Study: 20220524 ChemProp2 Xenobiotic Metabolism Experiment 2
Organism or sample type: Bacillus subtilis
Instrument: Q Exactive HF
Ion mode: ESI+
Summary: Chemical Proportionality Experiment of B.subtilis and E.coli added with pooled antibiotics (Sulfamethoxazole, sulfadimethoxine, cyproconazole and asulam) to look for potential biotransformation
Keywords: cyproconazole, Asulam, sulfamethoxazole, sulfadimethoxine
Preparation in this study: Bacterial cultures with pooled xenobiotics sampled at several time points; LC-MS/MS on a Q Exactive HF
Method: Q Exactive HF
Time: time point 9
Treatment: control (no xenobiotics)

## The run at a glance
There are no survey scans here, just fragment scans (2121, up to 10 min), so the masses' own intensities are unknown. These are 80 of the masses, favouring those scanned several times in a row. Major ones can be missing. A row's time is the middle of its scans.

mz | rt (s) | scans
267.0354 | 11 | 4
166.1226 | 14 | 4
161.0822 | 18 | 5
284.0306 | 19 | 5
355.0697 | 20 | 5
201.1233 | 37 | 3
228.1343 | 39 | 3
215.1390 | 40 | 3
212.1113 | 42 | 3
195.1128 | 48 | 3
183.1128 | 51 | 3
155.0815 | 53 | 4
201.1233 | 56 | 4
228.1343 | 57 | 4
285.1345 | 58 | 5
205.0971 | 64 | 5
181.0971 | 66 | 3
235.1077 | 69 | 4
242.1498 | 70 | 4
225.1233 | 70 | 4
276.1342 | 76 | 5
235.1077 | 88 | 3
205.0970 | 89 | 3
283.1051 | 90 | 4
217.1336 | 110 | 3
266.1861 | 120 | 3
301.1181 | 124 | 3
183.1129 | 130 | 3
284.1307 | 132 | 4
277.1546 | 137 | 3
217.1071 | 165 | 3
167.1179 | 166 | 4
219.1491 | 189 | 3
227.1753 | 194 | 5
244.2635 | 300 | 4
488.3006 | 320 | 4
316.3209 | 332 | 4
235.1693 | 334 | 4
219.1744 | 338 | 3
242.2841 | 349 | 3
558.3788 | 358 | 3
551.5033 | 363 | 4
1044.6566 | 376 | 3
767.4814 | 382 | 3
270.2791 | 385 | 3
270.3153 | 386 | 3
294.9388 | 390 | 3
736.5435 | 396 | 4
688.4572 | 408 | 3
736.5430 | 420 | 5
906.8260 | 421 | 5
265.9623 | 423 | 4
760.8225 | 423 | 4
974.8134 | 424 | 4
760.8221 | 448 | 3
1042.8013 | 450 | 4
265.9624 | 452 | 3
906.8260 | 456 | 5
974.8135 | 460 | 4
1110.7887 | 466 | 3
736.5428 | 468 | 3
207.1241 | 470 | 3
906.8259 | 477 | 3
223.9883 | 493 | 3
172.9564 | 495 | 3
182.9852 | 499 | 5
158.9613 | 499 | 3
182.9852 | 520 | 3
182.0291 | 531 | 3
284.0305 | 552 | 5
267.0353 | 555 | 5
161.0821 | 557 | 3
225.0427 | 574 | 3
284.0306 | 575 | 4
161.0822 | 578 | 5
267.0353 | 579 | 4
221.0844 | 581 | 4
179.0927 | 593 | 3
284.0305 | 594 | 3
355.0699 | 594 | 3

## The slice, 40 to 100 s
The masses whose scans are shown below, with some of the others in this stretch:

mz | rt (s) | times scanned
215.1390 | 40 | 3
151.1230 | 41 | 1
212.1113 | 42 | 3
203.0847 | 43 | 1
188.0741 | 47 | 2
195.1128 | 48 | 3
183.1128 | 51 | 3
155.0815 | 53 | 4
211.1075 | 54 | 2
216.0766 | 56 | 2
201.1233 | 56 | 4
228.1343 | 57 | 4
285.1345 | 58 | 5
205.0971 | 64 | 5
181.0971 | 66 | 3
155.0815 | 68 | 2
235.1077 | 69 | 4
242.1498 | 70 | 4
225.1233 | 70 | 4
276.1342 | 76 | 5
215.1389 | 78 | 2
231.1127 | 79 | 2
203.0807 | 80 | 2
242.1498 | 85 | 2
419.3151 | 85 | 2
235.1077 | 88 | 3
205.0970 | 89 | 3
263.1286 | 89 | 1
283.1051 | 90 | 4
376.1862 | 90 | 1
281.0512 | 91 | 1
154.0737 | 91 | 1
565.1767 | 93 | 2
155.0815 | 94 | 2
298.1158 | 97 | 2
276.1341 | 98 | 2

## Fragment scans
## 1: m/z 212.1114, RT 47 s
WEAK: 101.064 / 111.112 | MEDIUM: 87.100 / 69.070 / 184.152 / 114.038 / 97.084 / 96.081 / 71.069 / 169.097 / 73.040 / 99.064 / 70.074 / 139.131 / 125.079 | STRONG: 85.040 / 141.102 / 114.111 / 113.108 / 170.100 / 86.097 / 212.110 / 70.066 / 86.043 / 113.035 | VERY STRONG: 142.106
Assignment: The ion is C10H15N2O3+. The selected precursor is its M+1 isotope peak.

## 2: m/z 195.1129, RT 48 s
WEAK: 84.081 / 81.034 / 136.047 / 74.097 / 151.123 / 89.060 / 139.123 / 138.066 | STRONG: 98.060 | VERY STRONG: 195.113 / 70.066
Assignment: The ion is C10H15N2O2+. Class: Carboxylic acids and derivatives.

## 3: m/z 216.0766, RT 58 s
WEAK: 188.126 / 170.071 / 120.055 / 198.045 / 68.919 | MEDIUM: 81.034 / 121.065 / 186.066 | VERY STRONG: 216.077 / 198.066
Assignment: Ion C11H10N3O2+, likely [M+H]+ of C11H9N3O2; structure open.
Candidates for C11H9N3O2 [M+H]+, with the chance of each:
Pirquinozol, O=c1[nH]c2ccccc2c2cc(CO)nn12: 15%
O=C(Nc1ccccc1O)c1cccnn1 (in silico): 4%
N-(3-hydroxy-2-pyridinyl)pyridine-3-carboxamide, O=C(Nc1ncccc1O)c1cccnc1: 3%
something else: 78%

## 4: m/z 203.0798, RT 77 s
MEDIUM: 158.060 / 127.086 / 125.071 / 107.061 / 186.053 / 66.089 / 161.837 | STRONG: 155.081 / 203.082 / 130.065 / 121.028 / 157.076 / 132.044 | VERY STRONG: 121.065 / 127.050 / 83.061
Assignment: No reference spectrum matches. No confident formula. Losses from the precursor: CH3NO to 158.060. Small ions: 155.081 C7H11N2O2+, 130.065 C9H8N+, 127.050 C5H7N2O2+, 121.065 C8H9O+, 83.061 C4H7N2+. Commonly read as 130.065 (indole methylene), though other structures fit.

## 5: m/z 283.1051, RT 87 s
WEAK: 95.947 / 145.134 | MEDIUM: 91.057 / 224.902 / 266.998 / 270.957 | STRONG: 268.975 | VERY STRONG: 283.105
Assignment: The ion is C14H16N2NaO3+. Another ion of the same compound would help confirm this.

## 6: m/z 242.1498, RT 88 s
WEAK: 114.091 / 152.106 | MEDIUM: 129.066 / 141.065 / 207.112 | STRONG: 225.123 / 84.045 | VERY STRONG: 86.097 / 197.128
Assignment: Assigned ions: 225.123 C11H17N2O3+, 197.128 C10H17N2O2+, 86.097 C5H12N+. [M+H]+ of C11H19N3O3; a weak lead is CC(C)CC1NC(=O)C(CCC(N)=O)NC1=O or something close to it.

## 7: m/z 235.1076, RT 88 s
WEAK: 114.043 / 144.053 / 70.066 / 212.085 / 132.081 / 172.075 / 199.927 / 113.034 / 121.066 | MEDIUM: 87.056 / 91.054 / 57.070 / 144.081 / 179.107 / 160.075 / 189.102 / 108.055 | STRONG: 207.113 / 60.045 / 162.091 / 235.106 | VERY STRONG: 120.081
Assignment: [M+H]+ of C12H14N2O3; a weak lead is CYCLO(-PHE-SER), O=C1NC(Cc2ccccc2)C(=O)NC1CO or something close to it.

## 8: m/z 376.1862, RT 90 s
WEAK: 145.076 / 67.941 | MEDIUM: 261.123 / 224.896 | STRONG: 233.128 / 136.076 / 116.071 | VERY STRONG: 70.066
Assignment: [M+H]+ of C19H25N3O5; a weak lead is Pro-Tyr-Pro, O=C(NC(Cc1ccc(O)cc1)C(=O)N1CCCC1C(=O)O)C1CCCN1 or something close to it.

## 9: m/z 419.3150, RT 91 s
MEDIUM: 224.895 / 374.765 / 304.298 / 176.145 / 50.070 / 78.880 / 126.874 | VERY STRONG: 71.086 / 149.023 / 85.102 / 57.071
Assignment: Assigned product ions: 149.023 C8H5O3+, 85.102 C6H13+, 71.086 C5H11+, 57.071 C4H9+. Ion C26H43O4+, likely [M+H]+ of C26H42O4; structure open.

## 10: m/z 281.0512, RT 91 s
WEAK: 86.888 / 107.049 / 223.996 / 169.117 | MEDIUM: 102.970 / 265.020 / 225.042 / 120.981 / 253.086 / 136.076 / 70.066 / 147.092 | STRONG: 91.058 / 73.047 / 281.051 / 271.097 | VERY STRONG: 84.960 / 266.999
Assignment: Reads as siloxane background ion.

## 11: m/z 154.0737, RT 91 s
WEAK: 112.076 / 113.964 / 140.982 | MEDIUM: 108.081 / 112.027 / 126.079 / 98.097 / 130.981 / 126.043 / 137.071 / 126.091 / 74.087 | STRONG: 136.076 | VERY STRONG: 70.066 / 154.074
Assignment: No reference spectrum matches. No confident formula. Small ions: 108.081 C7H10N+.

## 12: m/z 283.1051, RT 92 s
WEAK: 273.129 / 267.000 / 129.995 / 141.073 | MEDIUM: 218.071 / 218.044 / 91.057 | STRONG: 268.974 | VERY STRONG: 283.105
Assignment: The ion is C14H16N2NaO3+. Another ion of the same compound would help confirm this.

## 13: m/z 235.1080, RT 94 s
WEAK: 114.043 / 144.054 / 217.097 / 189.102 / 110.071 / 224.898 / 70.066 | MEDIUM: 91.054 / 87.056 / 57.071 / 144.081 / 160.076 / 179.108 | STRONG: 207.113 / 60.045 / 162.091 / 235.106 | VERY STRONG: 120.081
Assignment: [M+H]+ of C12H14N2O3; a weak lead is CYCLO(-PHE-SER), O=C1NC(Cc2ccccc2)C(=O)NC1CO or something close to it.

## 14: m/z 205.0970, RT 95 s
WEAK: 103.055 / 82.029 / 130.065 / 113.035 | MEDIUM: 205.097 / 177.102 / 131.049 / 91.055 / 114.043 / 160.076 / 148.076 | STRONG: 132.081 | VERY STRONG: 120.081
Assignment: Fragment formulas: 177.102 C10H13N2O+, 132.081 C9H10N+, 131.049 C9H7O+, 120.081 C8H10N+. [M+H]+ of C11H12N2O2; a weak lead is O=C1CNC(=O)C(Cc2ccccc2)N1 or something close to it.

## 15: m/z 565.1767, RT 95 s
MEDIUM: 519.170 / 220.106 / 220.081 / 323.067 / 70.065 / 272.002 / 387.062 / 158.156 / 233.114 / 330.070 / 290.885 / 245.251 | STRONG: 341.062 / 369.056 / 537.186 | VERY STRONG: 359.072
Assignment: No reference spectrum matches. Candidate ion formulas, none certain: C27H34ClN2O7S+ 0.12. Small ions: 70.065 C4H8N+.

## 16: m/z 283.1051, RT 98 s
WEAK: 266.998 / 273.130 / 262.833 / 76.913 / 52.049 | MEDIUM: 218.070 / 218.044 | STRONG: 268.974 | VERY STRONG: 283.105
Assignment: The ion is C14H16N2NaO3+. Another ion of the same compound would help confirm this.

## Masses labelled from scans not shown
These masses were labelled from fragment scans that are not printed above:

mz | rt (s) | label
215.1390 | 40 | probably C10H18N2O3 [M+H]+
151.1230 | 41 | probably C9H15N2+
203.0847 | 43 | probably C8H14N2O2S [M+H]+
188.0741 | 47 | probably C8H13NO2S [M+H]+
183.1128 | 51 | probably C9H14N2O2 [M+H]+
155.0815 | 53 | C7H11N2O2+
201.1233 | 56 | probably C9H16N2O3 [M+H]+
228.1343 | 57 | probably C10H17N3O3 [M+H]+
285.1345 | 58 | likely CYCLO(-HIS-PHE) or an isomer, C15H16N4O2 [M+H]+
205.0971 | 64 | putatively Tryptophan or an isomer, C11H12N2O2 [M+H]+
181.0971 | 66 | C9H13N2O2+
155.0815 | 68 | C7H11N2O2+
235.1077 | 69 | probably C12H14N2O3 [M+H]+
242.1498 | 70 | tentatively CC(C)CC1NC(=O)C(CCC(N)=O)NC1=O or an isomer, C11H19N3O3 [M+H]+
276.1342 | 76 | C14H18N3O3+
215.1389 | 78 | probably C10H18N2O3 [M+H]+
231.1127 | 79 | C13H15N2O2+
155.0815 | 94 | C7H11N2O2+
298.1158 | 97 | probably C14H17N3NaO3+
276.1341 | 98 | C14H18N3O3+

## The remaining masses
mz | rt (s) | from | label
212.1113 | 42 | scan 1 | perhaps an isotope peak of C10H15N2O3+
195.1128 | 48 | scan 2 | C10H15N2O2+
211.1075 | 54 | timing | probably [M+H-NH3]+ of the molecule that gives 228.1343 (C10H17N3O3)
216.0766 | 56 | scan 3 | probably C11H9N3O2 [M+H]+
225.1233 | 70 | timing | probably [M+H-NH3]+ of the molecule that gives 242.1498 (tentatively CC(C)CC1NC(=O)C(CCC(N)=O)NC1=O or an isomer)
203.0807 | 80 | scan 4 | unassigned
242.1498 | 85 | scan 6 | tentatively CC(C)CC1NC(=O)C(CCC(N)=O)NC1=O or an isomer, C11H19N3O3 [M+H]+
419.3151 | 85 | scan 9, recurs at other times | probably C26H42O4 [M+H]+ (perhaps background, or a peak's tail)
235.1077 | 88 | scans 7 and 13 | tentatively CYCLO(-PHE-SER) or an isomer, C12H14N2O3 [M+H]+
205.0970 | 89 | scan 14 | tentatively O=C1CNC(=O)C(Cc2ccccc2)N1 or an isomer, C11H12N2O2 [M+H]+
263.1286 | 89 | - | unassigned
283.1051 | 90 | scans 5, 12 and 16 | probably C14H16N2NaO3+
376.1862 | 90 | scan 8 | tentatively Pro-Tyr-Pro or an isomer, C19H25N3O5 [M+H]+
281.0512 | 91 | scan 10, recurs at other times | probably a siloxane background ion (perhaps background, or a peak's tail)
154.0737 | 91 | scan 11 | unassigned
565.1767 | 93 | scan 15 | unassigned

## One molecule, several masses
- At 57 s, 2 masses probably come from one molecule, C10H17N3O3: 228.1343 [M+H]+ and 211.1075 [M+H-NH3]+.
- At 70 s, 2 masses probably come from one molecule, tentatively CC(C)CC1NC(=O)C(CCC(N)=O)NC1=O or an isomer (C11H19N3O3): 242.1498 [M+H]+ and 225.1233 [M+H-NH3]+.